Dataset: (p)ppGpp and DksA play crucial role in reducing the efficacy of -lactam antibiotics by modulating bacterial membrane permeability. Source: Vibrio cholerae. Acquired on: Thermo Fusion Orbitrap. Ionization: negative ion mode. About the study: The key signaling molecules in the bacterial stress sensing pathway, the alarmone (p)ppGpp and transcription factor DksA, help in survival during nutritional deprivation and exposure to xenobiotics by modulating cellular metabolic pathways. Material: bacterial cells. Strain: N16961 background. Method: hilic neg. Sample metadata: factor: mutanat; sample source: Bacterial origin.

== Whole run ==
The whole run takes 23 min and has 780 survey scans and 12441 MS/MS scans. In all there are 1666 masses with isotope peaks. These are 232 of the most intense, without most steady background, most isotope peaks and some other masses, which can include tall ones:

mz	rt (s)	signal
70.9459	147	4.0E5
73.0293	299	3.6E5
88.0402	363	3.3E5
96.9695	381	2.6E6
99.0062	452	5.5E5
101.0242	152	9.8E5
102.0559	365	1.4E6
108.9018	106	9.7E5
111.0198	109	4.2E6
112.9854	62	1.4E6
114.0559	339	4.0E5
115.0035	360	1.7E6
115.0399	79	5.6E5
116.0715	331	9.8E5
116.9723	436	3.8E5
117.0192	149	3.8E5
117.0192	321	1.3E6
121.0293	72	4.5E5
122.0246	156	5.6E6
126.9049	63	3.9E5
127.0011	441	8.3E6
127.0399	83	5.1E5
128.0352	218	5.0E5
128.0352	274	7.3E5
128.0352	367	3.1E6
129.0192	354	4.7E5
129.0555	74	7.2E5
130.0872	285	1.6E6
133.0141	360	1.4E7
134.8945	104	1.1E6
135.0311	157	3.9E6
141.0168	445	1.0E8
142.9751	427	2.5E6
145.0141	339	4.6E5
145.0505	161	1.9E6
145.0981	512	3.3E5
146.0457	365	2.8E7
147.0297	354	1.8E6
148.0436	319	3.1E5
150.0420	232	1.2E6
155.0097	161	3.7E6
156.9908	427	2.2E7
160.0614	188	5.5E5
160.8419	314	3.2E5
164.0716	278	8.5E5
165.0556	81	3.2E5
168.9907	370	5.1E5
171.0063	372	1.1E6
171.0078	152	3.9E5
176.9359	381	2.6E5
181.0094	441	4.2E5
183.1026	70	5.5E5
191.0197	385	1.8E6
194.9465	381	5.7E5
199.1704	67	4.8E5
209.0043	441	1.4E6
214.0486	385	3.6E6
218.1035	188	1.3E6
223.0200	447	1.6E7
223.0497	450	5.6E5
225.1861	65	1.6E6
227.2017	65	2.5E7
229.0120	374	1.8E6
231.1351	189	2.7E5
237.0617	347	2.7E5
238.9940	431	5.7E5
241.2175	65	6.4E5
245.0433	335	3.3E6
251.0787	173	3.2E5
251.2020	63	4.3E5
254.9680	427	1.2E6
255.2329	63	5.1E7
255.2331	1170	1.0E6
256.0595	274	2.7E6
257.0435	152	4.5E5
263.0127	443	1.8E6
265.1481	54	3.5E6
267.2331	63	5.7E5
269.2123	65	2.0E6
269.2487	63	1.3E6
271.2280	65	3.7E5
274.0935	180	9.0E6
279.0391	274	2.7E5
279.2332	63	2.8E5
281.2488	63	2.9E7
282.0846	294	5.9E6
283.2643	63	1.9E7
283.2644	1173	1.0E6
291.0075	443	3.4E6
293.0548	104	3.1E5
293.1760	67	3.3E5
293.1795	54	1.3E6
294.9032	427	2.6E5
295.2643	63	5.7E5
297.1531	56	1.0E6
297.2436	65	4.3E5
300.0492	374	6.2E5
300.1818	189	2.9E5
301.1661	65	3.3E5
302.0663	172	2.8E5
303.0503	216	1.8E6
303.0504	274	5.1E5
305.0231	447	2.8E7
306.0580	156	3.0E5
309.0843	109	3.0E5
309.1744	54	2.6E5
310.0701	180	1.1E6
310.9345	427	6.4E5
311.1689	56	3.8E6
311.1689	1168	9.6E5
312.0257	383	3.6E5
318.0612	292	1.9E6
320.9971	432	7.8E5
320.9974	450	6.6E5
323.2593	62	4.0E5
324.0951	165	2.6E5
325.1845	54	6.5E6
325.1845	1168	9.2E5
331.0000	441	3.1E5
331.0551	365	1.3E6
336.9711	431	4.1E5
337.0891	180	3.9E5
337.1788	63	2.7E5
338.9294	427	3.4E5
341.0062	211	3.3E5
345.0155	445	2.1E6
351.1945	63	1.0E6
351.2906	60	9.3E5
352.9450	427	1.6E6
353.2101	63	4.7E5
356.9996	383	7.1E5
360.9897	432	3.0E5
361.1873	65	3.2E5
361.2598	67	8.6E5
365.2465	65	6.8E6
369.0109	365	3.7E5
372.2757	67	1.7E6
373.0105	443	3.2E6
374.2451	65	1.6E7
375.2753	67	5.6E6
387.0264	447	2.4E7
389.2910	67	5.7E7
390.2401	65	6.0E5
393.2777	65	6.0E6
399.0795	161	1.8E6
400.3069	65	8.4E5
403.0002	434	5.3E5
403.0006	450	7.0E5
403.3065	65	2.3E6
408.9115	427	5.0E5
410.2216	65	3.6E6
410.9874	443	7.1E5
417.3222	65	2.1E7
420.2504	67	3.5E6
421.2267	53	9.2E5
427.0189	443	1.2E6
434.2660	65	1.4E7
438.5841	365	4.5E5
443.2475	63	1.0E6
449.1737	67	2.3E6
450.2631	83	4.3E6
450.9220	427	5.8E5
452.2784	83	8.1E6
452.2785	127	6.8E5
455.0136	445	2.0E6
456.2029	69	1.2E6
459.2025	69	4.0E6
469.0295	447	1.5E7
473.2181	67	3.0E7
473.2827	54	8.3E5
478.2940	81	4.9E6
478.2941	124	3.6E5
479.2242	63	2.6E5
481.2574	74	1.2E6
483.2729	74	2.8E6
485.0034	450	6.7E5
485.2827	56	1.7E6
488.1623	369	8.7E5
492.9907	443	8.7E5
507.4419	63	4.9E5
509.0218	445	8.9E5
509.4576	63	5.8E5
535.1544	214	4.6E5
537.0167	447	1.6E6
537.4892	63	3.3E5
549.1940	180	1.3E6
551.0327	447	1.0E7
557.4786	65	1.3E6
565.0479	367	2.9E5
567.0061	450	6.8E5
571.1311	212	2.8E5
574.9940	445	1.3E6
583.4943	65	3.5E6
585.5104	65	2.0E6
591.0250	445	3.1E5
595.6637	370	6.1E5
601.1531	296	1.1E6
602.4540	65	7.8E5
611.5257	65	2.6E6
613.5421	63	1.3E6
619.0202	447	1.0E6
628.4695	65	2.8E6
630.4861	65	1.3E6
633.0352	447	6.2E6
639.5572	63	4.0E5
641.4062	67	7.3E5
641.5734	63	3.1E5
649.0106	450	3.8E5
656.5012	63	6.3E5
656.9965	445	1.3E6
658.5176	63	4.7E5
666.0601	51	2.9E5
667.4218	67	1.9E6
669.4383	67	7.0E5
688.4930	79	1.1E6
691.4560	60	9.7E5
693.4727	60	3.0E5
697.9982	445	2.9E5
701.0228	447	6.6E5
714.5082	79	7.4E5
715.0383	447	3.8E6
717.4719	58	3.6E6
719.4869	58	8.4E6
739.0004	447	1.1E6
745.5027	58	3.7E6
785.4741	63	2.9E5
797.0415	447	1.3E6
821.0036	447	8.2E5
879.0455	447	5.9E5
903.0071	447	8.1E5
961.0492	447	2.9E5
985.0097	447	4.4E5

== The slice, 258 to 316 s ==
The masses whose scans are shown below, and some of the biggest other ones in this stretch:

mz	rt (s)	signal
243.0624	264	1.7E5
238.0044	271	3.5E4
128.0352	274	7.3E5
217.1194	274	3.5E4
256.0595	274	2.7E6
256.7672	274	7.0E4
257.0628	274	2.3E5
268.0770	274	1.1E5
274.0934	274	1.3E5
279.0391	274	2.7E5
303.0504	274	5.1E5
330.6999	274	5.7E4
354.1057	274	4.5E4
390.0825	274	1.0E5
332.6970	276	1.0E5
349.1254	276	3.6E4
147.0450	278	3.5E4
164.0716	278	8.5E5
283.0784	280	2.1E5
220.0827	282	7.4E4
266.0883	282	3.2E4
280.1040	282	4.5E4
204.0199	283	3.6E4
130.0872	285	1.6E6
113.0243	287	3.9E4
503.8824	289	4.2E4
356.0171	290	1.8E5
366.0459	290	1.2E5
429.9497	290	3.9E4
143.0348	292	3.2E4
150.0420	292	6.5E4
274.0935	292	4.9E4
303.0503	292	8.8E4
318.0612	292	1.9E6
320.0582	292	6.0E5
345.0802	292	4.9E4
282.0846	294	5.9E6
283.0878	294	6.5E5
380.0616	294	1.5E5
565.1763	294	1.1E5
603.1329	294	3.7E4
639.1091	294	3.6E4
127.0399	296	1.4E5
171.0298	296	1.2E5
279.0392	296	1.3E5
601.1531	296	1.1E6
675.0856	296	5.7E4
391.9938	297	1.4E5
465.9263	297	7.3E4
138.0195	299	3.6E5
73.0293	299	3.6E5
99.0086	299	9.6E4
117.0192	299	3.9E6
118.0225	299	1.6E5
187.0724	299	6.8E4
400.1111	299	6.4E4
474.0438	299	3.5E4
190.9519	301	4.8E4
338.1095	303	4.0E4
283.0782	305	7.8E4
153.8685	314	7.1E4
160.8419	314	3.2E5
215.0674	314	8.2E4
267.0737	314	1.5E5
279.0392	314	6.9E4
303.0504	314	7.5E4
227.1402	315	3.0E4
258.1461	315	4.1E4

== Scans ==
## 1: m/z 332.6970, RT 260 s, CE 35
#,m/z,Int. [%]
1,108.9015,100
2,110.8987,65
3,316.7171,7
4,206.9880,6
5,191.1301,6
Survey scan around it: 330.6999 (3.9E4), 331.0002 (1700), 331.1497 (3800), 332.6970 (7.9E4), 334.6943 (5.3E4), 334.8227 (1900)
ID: Reads as inorganic or metal-containing ion.

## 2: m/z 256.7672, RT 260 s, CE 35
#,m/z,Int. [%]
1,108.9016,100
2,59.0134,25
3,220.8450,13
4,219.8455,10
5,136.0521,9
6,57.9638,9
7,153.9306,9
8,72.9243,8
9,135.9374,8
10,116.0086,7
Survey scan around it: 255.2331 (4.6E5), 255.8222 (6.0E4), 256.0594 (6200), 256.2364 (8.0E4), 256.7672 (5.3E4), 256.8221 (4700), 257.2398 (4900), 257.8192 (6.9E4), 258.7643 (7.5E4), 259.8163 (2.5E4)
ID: Reads as inorganic or metal-containing ion. The spectrum may be mixed.

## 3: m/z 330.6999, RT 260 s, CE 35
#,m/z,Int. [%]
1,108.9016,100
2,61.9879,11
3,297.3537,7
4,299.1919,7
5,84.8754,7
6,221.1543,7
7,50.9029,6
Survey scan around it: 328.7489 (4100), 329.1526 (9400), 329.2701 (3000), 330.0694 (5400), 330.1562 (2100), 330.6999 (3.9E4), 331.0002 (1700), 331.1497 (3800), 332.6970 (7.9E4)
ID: Reads as inorganic or metal-containing ion. This scan alone may not settle the call.

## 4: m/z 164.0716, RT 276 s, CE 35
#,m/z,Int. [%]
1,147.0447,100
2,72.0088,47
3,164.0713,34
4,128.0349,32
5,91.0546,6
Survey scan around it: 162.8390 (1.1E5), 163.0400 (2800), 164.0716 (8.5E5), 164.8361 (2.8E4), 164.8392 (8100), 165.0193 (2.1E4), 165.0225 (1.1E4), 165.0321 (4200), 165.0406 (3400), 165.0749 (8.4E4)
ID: Best structure, with high confidence: Phenylalanine, NC(Cc1ccccc1)C(=O)O (C9H11NO2, [M-H]-). Class: Carboxylic acids and derivatives.
Peak formulas, by exact mass:
164.0713 = C9H10NO2- (precursor)
147.0447 = C9H7O2- (NH3 lost)
91.0546 = C7H7- (piece *Cc1ccccc1)
72.0088 = C2H2NO2- (C7H8 lost)
Chance of each structure for C9H11NO2 [M-H]-:
0.94 Phenylalanine, NC(Cc1ccccc1)C(=O)O
0.06 none of these

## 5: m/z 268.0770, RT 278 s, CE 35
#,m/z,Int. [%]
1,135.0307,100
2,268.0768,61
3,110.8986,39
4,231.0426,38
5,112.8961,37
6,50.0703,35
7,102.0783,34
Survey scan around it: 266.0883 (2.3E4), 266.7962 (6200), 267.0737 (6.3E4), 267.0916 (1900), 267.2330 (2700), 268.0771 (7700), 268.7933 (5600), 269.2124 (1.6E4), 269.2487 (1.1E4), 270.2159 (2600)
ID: Composition C10H11N4O5-; not identified further. What was isolated is the M+1 isotope of that ion.

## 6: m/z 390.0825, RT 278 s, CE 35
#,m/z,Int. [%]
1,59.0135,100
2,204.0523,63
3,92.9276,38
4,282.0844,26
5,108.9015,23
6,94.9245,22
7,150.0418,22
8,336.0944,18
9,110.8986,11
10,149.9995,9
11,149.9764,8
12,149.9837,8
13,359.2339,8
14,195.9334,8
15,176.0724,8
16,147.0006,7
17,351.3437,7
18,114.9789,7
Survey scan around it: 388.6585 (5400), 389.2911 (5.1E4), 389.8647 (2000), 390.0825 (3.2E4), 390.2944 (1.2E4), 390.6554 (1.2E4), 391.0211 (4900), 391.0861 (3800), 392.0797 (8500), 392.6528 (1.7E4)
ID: Likely formula C13H17N5O7 ([M+Cl]-, ion C13H17ClN5O7-). Class: Purine nucleosides. Another ion of the same compound would help confirm this.
Peak formulas, by exact mass:
336.0944 = C13H14N5O6-
204.0523 = C8H6N5O2- (C5H11ClO5 lost)
150.0418 = C5H4N5O-
147.0006 = C9H4Cl-
59.0135 = C2H3O2-

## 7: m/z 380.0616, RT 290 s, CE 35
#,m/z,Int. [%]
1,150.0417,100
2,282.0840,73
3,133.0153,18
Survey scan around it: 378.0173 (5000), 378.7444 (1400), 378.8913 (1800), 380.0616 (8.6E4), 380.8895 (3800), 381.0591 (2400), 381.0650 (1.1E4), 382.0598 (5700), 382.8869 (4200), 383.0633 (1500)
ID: Precursor loses H3PO4 to 282.0840.

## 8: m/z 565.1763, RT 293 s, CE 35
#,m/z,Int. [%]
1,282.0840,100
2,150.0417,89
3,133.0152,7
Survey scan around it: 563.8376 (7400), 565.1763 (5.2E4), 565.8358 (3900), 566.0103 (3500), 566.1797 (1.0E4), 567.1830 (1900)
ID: Composition C20H25N10O10-; not identified further.
Peak formulas, by exact mass:
150.0417 = C5H4N5O-

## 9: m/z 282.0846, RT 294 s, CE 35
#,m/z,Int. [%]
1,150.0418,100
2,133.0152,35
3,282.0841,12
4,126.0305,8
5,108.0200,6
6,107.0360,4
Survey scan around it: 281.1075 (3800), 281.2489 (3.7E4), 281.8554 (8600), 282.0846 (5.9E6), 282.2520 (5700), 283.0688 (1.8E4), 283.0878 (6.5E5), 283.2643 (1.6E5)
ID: [M-H]- of Guanosine (C10H13N5O5); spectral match. Nc1nc(=O)c2ncn(C3OC(CO)C(O)C3O)c2[nH]1. Class: Nucleosides, nucleotides, and analogues > Purine nucleosides.
Peak formulas, by exact mass:
282.0841 = C10H12N5O5- (precursor)
150.0418 = C5H4N5O- (piece *n1cnc2c(=O)nc(N)[nH]c21)
126.0305 = C4H4N3O2- (C6H8N2O3 lost)
108.0200 = C4H2N3O- (C6H10N2O4 lost)
107.0360 = C4H3N4- (C6H9NO5 lost)

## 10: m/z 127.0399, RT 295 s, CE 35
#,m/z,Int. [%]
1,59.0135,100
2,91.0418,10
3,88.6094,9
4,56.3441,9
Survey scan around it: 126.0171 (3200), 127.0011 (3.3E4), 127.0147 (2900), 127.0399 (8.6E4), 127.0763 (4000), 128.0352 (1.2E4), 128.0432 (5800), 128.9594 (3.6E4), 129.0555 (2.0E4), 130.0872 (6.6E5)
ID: Composition C6H7O3-; not identified further. This scan alone may not settle the call.
Peak formulas, by exact mass:
59.0135 = C2H3O2- (C4H4O lost)

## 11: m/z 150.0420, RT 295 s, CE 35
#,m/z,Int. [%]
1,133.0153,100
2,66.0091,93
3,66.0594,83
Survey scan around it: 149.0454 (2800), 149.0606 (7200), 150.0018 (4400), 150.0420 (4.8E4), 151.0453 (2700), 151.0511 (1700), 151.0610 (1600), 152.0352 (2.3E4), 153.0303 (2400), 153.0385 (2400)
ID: Appears at about the same time as scan 9, whose fragments include this mass, so it may be a piece formed before the scan. Without that clue: Composition C5H4N5O-; not identified further. May be an in-source fragment.

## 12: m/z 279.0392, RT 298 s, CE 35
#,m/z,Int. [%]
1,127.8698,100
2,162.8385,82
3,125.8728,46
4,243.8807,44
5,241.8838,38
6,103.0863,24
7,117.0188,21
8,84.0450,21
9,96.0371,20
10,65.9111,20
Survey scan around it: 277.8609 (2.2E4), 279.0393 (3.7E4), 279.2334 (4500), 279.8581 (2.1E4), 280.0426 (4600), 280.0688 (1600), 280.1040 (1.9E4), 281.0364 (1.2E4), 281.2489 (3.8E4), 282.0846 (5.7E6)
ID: Reads as inorganic or metal-containing ion.

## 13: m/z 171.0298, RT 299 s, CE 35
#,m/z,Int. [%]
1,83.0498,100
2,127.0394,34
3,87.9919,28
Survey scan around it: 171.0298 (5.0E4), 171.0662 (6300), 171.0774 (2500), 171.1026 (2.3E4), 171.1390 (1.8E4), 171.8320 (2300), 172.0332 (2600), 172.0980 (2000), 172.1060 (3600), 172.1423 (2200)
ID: Likely formula C7H8O5 ([M-H]-, ion C7H7O5-).
Peak formulas, by exact mass:
127.0394 = C6H7O3- (CO2 lost)
83.0498 = C5H7O- (C2O4 lost)
Chance of each structure for C7H8O5 [M-H]-:
0.11 2-oxohept-4-enedioate, O=C(O)CC=CCC(=O)C(=O)O
0.05 CC1(C(=O)O)CC(=O)OC(=O)C1 (in silico)
0.84 none of these

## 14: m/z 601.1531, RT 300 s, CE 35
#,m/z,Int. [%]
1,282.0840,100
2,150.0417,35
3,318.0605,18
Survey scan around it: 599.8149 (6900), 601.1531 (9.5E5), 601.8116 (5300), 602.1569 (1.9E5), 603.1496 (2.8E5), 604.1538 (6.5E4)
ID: Composition C20H26ClN10O10-; not identified further. Another ion of the same compound would help confirm this.
Peak formulas, by exact mass:
150.0417 = C5H4N5O-

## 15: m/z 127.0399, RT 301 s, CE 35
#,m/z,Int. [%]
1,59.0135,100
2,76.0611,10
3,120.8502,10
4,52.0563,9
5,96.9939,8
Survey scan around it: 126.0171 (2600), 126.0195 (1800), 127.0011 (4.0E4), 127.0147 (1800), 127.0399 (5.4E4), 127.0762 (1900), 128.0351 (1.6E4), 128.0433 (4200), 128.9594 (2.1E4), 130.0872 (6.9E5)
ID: Composition C6H7O3-; not identified further.
Peak formulas, by exact mass:
59.0135 = C2H3O2- (C4H4O lost)

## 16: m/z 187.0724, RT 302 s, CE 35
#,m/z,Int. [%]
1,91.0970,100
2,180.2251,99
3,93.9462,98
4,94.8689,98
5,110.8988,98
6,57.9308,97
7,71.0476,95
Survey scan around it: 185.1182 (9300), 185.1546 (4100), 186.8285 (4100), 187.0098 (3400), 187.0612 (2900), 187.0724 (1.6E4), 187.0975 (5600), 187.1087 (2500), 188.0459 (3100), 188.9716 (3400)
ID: Tentative composition C7H11N2O4-. Much of the strong signal is not assigned to this ion. The spectrum may be mixed.

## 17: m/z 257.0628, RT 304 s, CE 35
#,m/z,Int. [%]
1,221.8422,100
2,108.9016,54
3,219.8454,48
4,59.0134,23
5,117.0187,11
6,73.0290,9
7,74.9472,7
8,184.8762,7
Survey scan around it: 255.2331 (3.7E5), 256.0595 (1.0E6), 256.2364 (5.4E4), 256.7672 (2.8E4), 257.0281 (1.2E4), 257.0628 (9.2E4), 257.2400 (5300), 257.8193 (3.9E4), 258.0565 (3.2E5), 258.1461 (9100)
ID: Composition C8H15ClNO6-; not identified further. What was isolated is the M+1 isotope of that ion.

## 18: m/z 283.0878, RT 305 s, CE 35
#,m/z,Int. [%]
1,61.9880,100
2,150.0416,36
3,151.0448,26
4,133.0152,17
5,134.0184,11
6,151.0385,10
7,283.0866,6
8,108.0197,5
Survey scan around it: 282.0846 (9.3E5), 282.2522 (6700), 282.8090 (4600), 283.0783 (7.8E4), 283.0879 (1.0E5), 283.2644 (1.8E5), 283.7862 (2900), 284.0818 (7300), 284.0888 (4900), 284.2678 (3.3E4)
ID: Composition C10H12N5O5-; not identified further. What was isolated is the M+1 isotope of that ion. The spectrum may be mixed.

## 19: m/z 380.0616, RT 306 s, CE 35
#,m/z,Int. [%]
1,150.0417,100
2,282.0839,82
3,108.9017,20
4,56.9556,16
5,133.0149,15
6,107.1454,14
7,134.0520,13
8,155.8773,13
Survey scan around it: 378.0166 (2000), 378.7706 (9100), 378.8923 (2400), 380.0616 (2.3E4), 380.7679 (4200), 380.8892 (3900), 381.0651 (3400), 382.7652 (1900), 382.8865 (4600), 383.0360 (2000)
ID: Precursor loses H3PO4 to 282.0839.

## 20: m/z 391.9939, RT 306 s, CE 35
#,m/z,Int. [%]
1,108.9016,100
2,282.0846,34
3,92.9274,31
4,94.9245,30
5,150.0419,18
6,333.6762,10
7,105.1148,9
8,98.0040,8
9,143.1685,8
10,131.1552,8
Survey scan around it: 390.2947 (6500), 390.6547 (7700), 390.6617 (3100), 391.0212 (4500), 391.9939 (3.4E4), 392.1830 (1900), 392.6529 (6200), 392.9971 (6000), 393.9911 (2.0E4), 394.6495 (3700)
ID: Reads as inorganic or metal-containing ion.

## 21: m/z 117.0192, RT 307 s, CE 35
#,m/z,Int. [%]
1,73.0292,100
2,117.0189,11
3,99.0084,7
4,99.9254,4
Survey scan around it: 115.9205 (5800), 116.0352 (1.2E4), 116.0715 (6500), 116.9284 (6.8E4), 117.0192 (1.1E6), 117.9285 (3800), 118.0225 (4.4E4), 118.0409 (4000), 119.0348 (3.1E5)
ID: [M-H]- of C4H6O4, probably Succinic acid, O=C(O)CCC(=O)O.
Peak formulas, by exact mass:
117.0189 = C4H5O4- (precursor)
99.0084 = C4H3O3- (H2O lost)
73.0292 = C3H5O2- (CO2 lost)
Chance of each structure for C4H6O4 [M-H]-:
0.72 Succinic acid, O=C(O)CCC(=O)O
0.28 none of these

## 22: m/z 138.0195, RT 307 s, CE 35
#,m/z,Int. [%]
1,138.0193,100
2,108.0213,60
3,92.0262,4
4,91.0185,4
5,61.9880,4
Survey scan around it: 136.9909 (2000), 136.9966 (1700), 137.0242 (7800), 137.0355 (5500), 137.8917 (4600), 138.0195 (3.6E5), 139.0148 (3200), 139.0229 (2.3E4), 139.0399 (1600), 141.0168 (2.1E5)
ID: Likely formula C6H5NO3 ([M-H]-, ion C6H4NO3-).

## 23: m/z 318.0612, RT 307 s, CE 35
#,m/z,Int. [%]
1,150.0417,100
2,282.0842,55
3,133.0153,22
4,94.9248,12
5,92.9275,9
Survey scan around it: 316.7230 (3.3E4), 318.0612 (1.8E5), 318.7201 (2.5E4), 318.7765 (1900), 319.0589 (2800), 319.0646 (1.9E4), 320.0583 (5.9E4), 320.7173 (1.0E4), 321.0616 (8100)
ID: This mass peaks at the same time as that of scan 9, and the two masses fit one molecule, C10H13N5O5, as [M-H]- there and [M+Cl]- here. [M+Cl]- of C10H13N5O5, probably Guanosine, Nc1nc2c(ncn2C2OC(CO)C(O)C2O)c(=O)[nH]1. Class: Purine nucleosides.
Peak formulas, by exact mass:
282.0842 = C10H12N5O5- (HCl lost)
150.0417 = C5H4N5O- (piece *n1cnc2c(=O)[nH]c(N)nc21)
Chance of each structure for C10H13N5O5 [M+Cl]-:
0.86 Guanosine, Nc1nc2c(ncn2C2OC(CO)C(O)C2O)c(=O)[nH]1
0.14 none of these

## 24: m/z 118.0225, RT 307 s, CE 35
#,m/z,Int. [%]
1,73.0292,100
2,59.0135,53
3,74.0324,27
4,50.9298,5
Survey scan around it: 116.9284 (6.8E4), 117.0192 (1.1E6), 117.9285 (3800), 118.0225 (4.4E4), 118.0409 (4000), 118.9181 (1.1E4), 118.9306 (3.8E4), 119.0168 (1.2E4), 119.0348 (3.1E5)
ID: [M-H]- of C4H6O4, probably Succinic acid, O=C(O)CCC(=O)O. What was isolated is the M+1 isotope of that ion.

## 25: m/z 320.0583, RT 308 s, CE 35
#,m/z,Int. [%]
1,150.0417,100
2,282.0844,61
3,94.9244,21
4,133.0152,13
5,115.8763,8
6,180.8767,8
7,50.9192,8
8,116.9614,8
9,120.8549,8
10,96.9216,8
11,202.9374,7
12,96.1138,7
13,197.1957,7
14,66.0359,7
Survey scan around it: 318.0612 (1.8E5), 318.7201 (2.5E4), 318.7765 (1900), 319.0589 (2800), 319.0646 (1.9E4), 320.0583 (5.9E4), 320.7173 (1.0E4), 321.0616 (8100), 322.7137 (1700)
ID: [M+Cl]- of C10H13N5O5; a weak lead is Guanosine, Nc1nc2c(ncn2C2OC(CO)C(O)C2O)c(=O)[nH]1 or something close to it. What was isolated is the M+2 isotope of that ion.

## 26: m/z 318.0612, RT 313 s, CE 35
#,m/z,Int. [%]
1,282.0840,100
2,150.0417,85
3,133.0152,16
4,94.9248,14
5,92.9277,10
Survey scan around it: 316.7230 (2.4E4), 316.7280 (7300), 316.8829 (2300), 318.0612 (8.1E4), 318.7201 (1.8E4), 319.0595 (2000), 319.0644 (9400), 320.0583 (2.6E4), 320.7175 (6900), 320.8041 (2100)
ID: This mass peaks at the same time as that of scan 9, and the two masses fit one molecule, C10H13N5O5, as [M-H]- there and [M+Cl]- here. [M+Cl]- of C10H13N5O5, probably Guanosine, Nc1nc2c(ncn2C2OC(CO)C(O)C2O)c(=O)[nH]1. Class: Purine nucleosides.
Peak formulas, by exact mass:
282.0840 = C10H12N5O5- (HCl lost)
150.0417 = C5H4N5O- (piece *n1cnc2c(=O)[nH]c(N)nc21)
Chance of each structure for C10H13N5O5 [M+Cl]-:
0.86 Guanosine, Nc1nc2c(ncn2C2OC(CO)C(O)C2O)c(=O)[nH]1
0.14 none of these

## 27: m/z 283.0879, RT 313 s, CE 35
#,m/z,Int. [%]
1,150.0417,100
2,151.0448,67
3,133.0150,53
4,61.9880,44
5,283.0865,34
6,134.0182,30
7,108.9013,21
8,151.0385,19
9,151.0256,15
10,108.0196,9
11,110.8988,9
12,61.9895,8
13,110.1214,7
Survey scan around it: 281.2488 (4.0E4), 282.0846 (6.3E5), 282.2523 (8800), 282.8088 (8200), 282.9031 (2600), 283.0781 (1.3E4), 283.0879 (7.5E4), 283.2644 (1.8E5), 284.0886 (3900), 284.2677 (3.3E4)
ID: Composition C10H12N5O5-; not identified further. What was isolated is the M+1 isotope of that ion. The spectrum may be mixed.

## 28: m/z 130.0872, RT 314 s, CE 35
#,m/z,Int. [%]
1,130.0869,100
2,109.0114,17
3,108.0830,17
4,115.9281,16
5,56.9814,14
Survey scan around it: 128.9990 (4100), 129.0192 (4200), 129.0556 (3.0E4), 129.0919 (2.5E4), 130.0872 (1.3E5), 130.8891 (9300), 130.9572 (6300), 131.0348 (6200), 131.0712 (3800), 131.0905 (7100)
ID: Tentative composition C6H12NO2-. This scan alone may not settle the call.

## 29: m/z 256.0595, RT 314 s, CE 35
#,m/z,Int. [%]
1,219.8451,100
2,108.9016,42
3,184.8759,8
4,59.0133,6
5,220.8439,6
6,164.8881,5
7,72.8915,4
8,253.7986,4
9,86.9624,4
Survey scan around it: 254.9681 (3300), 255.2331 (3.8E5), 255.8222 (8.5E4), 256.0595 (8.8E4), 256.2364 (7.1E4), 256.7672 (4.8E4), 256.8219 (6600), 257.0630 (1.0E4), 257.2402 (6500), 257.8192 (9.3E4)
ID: Reads as inorganic or metal-containing ion. The spectrum may be mixed.

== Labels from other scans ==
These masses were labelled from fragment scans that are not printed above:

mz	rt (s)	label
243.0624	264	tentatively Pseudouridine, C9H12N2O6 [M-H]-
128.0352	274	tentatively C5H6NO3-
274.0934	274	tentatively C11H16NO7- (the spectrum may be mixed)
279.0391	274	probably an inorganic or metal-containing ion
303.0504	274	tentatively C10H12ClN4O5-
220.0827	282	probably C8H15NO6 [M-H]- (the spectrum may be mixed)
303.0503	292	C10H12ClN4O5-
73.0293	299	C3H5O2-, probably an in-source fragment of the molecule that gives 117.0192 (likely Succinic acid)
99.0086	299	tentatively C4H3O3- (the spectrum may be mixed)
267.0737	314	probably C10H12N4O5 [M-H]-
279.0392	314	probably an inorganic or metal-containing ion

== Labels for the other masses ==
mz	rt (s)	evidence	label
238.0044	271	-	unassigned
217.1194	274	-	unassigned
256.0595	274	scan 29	probably an inorganic or metal-containing ion
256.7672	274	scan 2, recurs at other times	probably an inorganic or metal-containing ion (perhaps background, or a peak's tail)
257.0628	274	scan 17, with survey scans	probably an isotope peak of 256.0595
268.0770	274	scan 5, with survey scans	probably an isotope peak of 267.0737
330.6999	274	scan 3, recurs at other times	probably an inorganic or metal-containing ion (perhaps background, or a peak's tail)
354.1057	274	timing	probably [M-H]- of the molecule that gives 390.0825 (C13H17N5O7)
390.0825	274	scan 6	probably C13H17N5O7 [M+Cl]-
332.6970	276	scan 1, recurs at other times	probably an inorganic or metal-containing ion (perhaps background, or a peak's tail)
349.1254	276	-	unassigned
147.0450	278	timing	probably an in-source fragment of the molecule that gives 164.0716 (Phenylalanine)
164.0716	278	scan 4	Phenylalanine, C9H11NO2 [M-H]-
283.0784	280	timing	probably [M+NO3]- of the molecule that gives 220.0827 (C8H15NO6)
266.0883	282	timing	probably [M+HCOO]- of the molecule that gives 220.0827 (C8H15NO6)
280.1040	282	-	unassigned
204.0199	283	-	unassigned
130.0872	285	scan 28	tentatively C6H12NO2-
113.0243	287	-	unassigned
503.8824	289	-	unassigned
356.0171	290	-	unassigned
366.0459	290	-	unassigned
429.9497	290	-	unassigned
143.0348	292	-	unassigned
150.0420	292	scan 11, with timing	C5H4N5O-, probably an in-source fragment of the molecule that gives 282.0846 (putatively Guanosine)
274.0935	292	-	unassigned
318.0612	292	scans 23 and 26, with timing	probably [M+Cl]- of the molecule that gives 282.0846 (putatively Guanosine)
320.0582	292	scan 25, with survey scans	probably an isotope peak of 318.0612
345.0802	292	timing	probably [M+NO3]- of the molecule that gives 282.0846 (putatively Guanosine)
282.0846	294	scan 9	putatively Guanosine, C10H13N5O5 [M-H]-
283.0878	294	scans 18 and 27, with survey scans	probably an isotope peak of 282.0846
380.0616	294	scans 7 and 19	unassigned
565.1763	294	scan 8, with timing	probably [2M-H]- of the molecule that gives 282.0846 (putatively Guanosine)
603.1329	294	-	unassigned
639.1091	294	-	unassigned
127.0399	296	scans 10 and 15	probably C6H7O3-
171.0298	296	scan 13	probably C7H8O5 [M-H]-
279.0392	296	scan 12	probably an inorganic or metal-containing ion
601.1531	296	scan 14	probably C20H26ClN10O10-
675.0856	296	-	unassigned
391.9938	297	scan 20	probably an inorganic or metal-containing ion
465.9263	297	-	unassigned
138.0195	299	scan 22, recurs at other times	probably C6H5NO3 [M-H]- (perhaps background, or a peak's tail)
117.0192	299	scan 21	likely Succinic acid, C4H6O4 [M-H]-
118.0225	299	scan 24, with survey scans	probably an isotope peak of 117.0192
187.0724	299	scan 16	tentatively C7H11N2O4- (the spectrum may be mixed)
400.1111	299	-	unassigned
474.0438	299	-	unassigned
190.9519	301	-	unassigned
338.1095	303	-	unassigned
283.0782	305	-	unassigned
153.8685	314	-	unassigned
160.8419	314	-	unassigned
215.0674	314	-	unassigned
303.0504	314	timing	probably [M+Cl]- of the molecule that gives 267.0737 (C10H12N4O5)
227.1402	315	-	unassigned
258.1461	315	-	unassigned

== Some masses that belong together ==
- At 274 s, 2 masses probably come from one molecule, C13H17N5O7: 390.0825 [M+Cl]- and 354.1057 [M-H]-.
- At 278 s, 2 masses probably come from one molecule, Phenylalanine (C9H11NO2): 164.0716 [M-H]- and 147.0450 fragment.
- At 282 s, 3 masses probably come from one molecule, C8H15NO6: 220.0827 [M-H]-, 266.0883 [M+HCOO]- and 283.0784 [M+NO3]-.
- At 294 s, 5 masses probably come from one molecule, putatively Guanosine (C10H13N5O5): 282.0846 [M-H]-, 318.0612 [M+Cl]-, 345.0802 [M+NO3]-, 565.1763 [2M-H]- and 150.0420 fragment.
- At 299 s, 2 masses probably come from one molecule, likely Succinic acid (C4H6O4): 117.0192 [M-H]- and 73.0293 fragment.
- At 314 s, 2 masses probably come from one molecule, C10H12N4O5: 267.0737 [M-H]- and 303.0504 [M+Cl]-.